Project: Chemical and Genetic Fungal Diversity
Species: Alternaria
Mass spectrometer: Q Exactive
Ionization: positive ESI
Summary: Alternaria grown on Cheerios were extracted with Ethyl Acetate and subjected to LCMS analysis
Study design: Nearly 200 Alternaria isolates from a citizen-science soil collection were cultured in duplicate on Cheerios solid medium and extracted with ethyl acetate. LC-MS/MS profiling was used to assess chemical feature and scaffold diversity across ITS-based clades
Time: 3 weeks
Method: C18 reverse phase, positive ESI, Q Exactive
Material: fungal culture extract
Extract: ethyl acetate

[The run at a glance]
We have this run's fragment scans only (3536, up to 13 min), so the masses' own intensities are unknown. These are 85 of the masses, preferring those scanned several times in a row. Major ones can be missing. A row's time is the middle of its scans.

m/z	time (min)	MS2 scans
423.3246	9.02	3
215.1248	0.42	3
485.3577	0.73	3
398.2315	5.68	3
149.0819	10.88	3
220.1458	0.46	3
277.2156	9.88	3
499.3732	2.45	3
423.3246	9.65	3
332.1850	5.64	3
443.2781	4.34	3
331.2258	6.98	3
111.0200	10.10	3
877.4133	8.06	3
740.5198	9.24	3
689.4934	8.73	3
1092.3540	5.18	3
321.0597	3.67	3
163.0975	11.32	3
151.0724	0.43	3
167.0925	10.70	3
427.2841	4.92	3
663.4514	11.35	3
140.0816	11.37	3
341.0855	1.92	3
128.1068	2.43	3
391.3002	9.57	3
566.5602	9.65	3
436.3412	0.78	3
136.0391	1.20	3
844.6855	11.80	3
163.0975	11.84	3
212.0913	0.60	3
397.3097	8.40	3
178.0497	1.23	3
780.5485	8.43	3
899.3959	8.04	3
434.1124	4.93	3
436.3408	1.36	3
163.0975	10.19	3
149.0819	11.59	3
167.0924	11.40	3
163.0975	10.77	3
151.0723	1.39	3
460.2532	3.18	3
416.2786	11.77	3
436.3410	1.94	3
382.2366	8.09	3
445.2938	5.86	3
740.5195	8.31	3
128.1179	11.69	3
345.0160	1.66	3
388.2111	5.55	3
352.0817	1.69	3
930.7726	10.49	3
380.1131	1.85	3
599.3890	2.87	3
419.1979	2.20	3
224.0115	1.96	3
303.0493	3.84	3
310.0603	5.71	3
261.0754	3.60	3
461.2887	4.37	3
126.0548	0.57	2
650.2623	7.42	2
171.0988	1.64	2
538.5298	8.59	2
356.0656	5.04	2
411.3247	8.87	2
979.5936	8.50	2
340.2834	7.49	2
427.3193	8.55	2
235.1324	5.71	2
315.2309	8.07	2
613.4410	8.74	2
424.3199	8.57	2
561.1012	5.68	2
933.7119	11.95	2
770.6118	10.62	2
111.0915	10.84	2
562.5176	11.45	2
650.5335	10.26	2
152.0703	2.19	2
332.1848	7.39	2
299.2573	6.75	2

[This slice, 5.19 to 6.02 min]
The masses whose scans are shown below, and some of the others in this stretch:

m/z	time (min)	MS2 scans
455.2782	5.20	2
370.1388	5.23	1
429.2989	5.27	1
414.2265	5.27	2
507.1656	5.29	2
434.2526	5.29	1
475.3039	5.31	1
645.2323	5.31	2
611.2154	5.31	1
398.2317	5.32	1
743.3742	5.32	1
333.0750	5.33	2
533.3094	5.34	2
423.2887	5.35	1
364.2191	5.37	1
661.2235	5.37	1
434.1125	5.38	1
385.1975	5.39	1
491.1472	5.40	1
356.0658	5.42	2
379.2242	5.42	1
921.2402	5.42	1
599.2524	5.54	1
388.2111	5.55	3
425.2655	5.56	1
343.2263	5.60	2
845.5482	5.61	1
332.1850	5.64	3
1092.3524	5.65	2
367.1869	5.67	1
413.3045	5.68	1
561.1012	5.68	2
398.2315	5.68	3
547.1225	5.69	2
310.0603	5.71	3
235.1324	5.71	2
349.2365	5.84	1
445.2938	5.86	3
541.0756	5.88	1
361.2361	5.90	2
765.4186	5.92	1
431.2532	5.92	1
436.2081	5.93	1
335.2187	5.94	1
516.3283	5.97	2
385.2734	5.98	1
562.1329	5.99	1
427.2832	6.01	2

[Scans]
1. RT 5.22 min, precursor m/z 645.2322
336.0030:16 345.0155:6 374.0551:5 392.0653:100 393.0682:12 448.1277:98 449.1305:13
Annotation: Ion formula probably C33H39O13+. The selected precursor is its M+2 isotope peak.

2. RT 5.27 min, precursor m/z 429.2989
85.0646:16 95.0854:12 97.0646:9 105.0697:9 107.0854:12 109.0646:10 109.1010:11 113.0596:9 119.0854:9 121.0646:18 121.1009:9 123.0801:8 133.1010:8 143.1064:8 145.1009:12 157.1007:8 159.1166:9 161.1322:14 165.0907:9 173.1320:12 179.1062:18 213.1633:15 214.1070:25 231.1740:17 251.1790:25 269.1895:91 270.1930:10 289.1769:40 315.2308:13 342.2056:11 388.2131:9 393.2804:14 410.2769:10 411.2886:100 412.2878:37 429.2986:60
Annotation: C27H41O4+; most likely C27H40O4 as [M+H]+. No structure assigned. (p = 0.80).
Assigned peaks:
  429.2986 = C27H41O4+ (precursor)
  411.2886 = C27H39O3+ (loss of H2O)
  315.2308 = C21H31O2+ (loss of C6H10O2)
  269.1895 = C19H25O+ (loss of C8H16O3)
  251.1790 = C19H23+ (loss of C8H18O4)
  231.1740 = C16H23O+ (loss of C11H18O3)
  213.1633 = C16H21+
  179.1062 = C11H15O2+
  173.1320 = C13H17+
  165.0907 = C10H13O2+
  161.1322 = C12H17+
  159.1166 = C12H15+
  157.1007 = C12H13+
  145.1009 = C11H13+
  143.1064 = C8H15O2+
  133.1010 = C10H13+
  123.0801 = C8H11O+
  121.1009 = C9H13+
  121.0646 = C8H9O+
  119.0854 = C9H11+
  113.0596 = C6H9O2+
  109.1010 = C8H13+
  109.0646 = C7H9O+
  107.0854 = C8H11+
  105.0697 = C8H9+
  97.0646 = C6H9O+
  95.0854 = C7H11+
  85.0646 = C5H9O+

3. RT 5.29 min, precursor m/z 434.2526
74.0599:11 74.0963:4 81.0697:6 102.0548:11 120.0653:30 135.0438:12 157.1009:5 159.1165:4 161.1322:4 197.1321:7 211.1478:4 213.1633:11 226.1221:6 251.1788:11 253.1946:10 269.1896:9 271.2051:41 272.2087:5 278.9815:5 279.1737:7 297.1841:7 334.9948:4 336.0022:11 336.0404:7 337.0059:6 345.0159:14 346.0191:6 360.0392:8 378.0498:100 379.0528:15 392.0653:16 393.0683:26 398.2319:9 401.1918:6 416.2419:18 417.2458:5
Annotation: C24H36NO6+; most likely C24H35NO6 as [M+H]+. No structure assigned.

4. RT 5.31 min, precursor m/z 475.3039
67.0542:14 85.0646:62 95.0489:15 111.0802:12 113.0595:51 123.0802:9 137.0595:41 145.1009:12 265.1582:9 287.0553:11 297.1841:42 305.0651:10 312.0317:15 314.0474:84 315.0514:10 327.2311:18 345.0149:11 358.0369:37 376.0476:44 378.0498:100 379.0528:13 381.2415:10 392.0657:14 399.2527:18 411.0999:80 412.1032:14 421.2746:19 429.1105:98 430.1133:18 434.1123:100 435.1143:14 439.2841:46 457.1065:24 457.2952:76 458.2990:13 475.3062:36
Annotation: Composition C28H43O6+; not identified further. This scan alone may not settle the call. Some main peaks are unassigned, so the spectrum may be mixed.

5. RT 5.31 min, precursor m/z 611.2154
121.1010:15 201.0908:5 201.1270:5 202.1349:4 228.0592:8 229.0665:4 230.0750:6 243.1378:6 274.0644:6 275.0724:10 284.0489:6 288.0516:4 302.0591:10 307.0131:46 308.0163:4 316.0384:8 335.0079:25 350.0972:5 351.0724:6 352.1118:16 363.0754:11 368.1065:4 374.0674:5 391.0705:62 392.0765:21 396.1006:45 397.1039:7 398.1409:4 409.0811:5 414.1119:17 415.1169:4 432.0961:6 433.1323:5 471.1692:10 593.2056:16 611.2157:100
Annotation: Precursor loses H2O to 593.2056. By mass alone: 121.1010 C9H13+.

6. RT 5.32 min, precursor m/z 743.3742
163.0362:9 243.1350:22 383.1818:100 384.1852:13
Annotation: Ion formula probably C42H56NaO10+. (p = 0.87). Likely class: Naphthopyrans.
Assigned peaks:
  383.1818 = C21H28NaO5+
  243.1350 = C14H20NaO2+
  163.0362 = C7H8NaO3+

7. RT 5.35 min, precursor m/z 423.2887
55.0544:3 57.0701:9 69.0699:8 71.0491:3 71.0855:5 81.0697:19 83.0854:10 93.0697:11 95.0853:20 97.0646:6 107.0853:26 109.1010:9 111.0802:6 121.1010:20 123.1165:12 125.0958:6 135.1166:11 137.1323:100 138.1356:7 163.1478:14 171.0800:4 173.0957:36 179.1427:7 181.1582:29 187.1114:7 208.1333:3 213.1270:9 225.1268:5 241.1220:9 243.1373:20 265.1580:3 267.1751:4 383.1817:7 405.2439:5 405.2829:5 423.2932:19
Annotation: Ion formula probably C28H39O3+. (p = 0.81).
Assigned peaks:
  423.2932 = C28H39O3+ (precursor)
  243.1373 = C16H19O2+ (loss of C12H20O)
  241.1220 = C16H17O2+ (loss of C12H22O)
  225.1268 = C16H17O+ (loss of C12H22O2)
  213.1270 = C15H17O+
  187.1114 = C13H15O+
  181.1582 = C12H21O+
  179.1427 = C12H19O+
  173.0957 = C12H13O+
  171.0800 = C12H11O+
  163.1478 = C12H19+
  137.1323 = C10H17+
  135.1166 = C10H15+
  125.0958 = C8H13O+
  123.1165 = C9H15+
  121.1010 = C9H13+
  111.0802 = C7H11O+
  109.1010 = C8H13+
  107.0853 = C8H11+
  97.0646 = C6H9O+
  95.0853 = C7H11+
  93.0697 = C7H9+
  83.0854 = C6H11+
  81.0697 = C6H9+
  71.0855 = C5H11+
  69.0699 = C5H9+
  57.0701 = C4H9+

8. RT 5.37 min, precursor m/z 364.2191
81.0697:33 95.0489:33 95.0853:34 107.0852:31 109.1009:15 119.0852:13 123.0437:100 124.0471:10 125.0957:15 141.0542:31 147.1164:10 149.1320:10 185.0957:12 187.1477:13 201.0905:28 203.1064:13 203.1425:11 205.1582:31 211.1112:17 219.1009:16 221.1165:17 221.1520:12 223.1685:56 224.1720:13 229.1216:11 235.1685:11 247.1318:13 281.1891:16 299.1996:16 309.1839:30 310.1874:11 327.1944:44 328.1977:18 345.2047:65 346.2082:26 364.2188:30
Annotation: C21H31O5+; most likely C21H30O5 as [M+H]+. No structure assigned. (p = 0.89) Likely class: Prenol lipids. The selected precursor is its M+1 isotope peak.

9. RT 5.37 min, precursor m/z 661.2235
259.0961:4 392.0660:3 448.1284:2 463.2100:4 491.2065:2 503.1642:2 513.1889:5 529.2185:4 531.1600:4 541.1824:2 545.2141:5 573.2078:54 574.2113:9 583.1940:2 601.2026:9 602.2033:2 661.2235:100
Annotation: Likely CC(=O)OC1(C)C(=O)C2=COC3(C=C2C(=C2C(=O)C(C)(OC(C)=O)C(=O)C4=COC5(CCCC(C)O5)CC42)C1=O)CCCC(C)O3 (C34H38O12, [M+Na]+). (p = 0.76).
Assigned peaks:
  661.2235 = C34H38NaO12+ (precursor)
  601.2026 = C32H34NaO10+ (loss of C2H4O2)
  573.2078 = C31H34NaO9+ (loss of C3H4O3)
  531.1600 = C28H28NaO9+ (loss of C6H10O3)
  529.2185 = C30H34NaO7+ (loss of C4H4O5)
  259.0961 = C15H15O4+
Chance of each structure for C34H38O12 [M+Na]+:
  CC(=O)OC1(C)C(=O)C2=COC3(C=C2C(=C2C(=O)C(C)(OC(C)=O)C(=O)C4=COC5(CCCC(C)O5)CC42)C1=O)CCCC(C)O3 0.76
  none of these 0.24

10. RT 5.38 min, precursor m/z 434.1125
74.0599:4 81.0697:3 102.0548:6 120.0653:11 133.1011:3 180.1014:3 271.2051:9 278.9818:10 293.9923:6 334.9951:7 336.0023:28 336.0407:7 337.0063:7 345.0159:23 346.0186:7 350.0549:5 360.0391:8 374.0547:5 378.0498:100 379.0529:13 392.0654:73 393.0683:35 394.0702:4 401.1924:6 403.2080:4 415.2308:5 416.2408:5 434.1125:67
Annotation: Precursor loses C3H6 to 392.0654, C4H8 to 378.0498. By mass alone: 120.0653 C4H10NO3+, 102.0548 C4H8NO2+.

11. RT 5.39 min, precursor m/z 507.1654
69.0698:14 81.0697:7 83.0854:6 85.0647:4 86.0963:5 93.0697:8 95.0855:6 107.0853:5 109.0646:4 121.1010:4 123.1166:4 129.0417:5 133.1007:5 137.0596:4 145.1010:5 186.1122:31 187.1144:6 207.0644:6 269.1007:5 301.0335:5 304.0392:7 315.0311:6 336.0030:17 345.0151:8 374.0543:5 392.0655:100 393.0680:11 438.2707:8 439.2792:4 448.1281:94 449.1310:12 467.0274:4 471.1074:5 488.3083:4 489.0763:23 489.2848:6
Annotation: By mass alone: 145.1010 C11H13+, 95.0855 C7H11+, 93.0697 C7H9+, 86.0963 C5H12N+, 83.0854 C6H11+, 81.0697 C6H9+, 69.0698 C5H9+.

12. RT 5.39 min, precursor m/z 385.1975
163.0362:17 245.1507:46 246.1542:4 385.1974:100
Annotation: C21H30NaO5+; most likely C21H30O5 as [M+Na]+. No structure assigned. (p = 0.72).
Assigned peaks:
  385.1974 = C21H30NaO5+ (precursor)
  245.1507 = C14H22NaO2+ (loss of C7H8O3)
  163.0362 = C7H8NaO3+
Chance of each structure for C21H30O5 [M+Na]+:
  Talarolutin A, CC1CC(=O)C2=C(O1)OC1(C)CCC3C(C)(C)C(O)CC(=O)C3(C)C1C2 0.06
  CC1CC(=O)C2=C(O1)OC1(C)CCC3(O)C(C)(C)CCC(=O)C3(C)C1C2 0.04
  none of these 0.90

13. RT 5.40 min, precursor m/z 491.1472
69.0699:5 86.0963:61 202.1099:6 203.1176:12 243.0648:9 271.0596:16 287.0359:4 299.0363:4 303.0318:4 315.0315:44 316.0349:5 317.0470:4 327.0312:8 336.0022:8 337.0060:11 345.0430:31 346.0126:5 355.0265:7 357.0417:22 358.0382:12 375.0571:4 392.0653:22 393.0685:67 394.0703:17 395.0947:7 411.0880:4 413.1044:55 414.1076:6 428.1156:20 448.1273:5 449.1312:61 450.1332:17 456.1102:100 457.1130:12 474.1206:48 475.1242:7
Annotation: Likely metal adduct ion. (p = 0.55)

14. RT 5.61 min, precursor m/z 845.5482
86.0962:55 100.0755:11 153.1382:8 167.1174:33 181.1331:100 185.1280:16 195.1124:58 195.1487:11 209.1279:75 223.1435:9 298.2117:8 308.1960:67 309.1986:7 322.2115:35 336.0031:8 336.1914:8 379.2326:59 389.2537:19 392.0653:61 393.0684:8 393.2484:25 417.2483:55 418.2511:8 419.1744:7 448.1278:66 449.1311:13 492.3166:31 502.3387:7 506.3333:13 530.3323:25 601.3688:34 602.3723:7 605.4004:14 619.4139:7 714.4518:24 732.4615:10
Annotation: By mass alone: 167.1174 C9H15N2O+, 153.1382 C9H17N2+, 100.0755 C5H10NO+, 86.0962 C5H12N+. Often a marker: 86.0962 (leucine or isoleucine immonium); isomers are possible.

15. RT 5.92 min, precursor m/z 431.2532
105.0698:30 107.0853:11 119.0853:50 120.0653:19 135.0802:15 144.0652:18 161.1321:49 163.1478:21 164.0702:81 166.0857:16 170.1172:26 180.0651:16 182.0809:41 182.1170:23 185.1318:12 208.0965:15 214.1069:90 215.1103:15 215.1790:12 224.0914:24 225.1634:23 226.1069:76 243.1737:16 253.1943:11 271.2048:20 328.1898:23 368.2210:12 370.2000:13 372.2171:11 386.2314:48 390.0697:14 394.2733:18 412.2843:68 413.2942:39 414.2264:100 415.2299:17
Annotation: Composition C24H35N2O5+; not identified further. (p = 0.97).
Assigned peaks:
  414.2264 = C24H32NO5+ (loss of NH3)
  386.2314 = C23H32NO4+ (loss of CH3NO)
  372.2171 = C22H30NO4+ (loss of C2H5NO)
  370.2000 = C22H28NO4+ (loss of C2H7NO)
  368.2210 = C23H30NO3+ (loss of CH5NO2)
  328.1898 = C20H26NO3+ (loss of C4H9NO2)
  271.2048 = C19H27O+ (loss of C5H8N2O4)
  253.1943 = C19H25+ (loss of C5H10N2O5)
  243.1737 = C17H23O+ (loss of C7H12N2O4)
  226.1069 = C11H16NO4+
  225.1634 = C17H21+
  224.0914 = C11H14NO4+
  215.1790 = C16H23+
  214.1069 = C10H16NO4+
  208.0965 = C11H14NO3+
  185.1318 = C14H17+
  182.1170 = C10H16NO2+
  182.0809 = C9H12NO3+
  180.0651 = C9H10NO3+
  170.1172 = C9H16NO2+
  166.0857 = C9H12NO2+
  164.0702 = C9H10NO2+
  163.1478 = C12H19+
  161.1321 = C12H17+
  144.0652 = C6H10NO3+
  135.0802 = C9H11O+
  120.0653 = C4H10NO3+
  119.0853 = C9H11+
  107.0853 = C8H11+
  105.0698 = C8H9+

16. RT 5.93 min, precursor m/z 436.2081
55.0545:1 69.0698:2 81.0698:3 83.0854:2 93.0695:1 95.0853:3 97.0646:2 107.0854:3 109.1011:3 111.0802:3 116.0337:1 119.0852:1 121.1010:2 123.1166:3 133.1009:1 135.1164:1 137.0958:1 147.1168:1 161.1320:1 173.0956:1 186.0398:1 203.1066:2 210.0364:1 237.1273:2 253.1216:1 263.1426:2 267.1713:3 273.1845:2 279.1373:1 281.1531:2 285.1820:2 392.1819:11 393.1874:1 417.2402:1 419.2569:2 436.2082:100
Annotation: By mass alone: 161.1320 C12H17+, 147.1168 C11H15+, 137.0958 C9H13O+, 135.1164 C10H15+, 133.1009 C10H13+, 123.1166 C9H15+, 121.1010 C9H13+, 119.0852 C9H11+, 116.0337 C4H6NO3+, 111.0802 C7H11O+, 109.1011 C8H13+, 107.0854 C8H11+, 97.0646 C6H9O+, 95.0853 C7H11+, 93.0695 C7H9+, 83.0854 C6H11+, 81.0698 C6H9+, 69.0698 C5H9+, 55.0545 C4H7+. Formula candidates: C19H35NO8P+ 0.15.

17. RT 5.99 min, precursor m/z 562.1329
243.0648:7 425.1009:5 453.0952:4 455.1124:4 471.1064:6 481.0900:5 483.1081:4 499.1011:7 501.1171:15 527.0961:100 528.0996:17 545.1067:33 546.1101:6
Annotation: C29H24NO11+; most likely C29H20O11 as [M+NH4]+. No structure assigned. (p = 0.99).
Assigned peaks:
  545.1067 = C29H21O11+ (loss of NH3)
  527.0961 = C29H19O10+ (loss of H2O + NH3)
  501.1171 = C28H21O9+ (loss of CH3NO2)
  499.1011 = C28H19O9+ (loss of CH5NO2)
  483.1081 = C28H19O8+ (loss of CH5NO3)
  481.0900 = C28H17O8+
  471.1064 = C27H19O8+ (loss of C2H5NO3)
  453.0952 = C27H17O7+ (loss of C2H7NO4)
  425.1009 = C26H17O6+ (loss of C3H7NO5)
  243.0648 = C14H11O4+

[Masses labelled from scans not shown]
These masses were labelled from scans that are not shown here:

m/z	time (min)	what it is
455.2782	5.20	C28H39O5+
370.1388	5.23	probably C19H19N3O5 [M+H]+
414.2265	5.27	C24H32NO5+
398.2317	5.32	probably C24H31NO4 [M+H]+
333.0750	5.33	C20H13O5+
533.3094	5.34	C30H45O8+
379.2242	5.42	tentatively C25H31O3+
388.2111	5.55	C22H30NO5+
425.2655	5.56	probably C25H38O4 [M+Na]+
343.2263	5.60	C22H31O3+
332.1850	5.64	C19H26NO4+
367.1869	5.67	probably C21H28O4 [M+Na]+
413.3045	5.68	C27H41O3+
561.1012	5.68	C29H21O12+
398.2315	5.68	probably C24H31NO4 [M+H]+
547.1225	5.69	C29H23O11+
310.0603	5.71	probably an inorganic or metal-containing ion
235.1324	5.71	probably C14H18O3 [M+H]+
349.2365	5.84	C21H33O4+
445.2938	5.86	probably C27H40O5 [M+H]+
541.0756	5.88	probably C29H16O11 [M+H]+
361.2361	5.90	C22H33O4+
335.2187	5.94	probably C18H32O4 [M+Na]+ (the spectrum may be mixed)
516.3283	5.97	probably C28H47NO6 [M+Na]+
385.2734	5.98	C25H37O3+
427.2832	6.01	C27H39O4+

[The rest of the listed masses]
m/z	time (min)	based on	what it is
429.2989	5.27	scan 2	probably C27H40O4 [M+H]+
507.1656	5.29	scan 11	no label
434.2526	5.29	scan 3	probably C24H35NO6 [M+H]+
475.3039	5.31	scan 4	probably C28H43O6+ (the spectrum may be mixed)
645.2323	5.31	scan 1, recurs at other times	perhaps an isotope peak of C33H39O13+ (perhaps background, or a peak's tail)
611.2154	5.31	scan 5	no label
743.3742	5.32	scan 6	tentatively C42H56NaO10+
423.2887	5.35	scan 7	tentatively C28H39O3+
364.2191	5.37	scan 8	perhaps an isotope peak of C21H31O5+
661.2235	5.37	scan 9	likely CC(=O)OC1(C)C(=O)C2=COC3(C=C2C(=C2C(=O)C(C)(OC(C)=O)C(=O)C4=COC5(CCCC(C)O5)CC42)C1=O)CCCC(C)O3, C34H38O12 [M+Na]+
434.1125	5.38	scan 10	no label
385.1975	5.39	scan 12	probably C21H30O5 [M+Na]+
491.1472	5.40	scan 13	probably a metal adduct ion
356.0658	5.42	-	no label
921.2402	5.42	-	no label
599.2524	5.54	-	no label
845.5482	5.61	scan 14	no label
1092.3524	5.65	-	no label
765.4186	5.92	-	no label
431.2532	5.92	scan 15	C24H35N2O5+
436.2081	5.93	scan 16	no label
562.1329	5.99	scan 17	probably C29H20O11 [M+NH4]+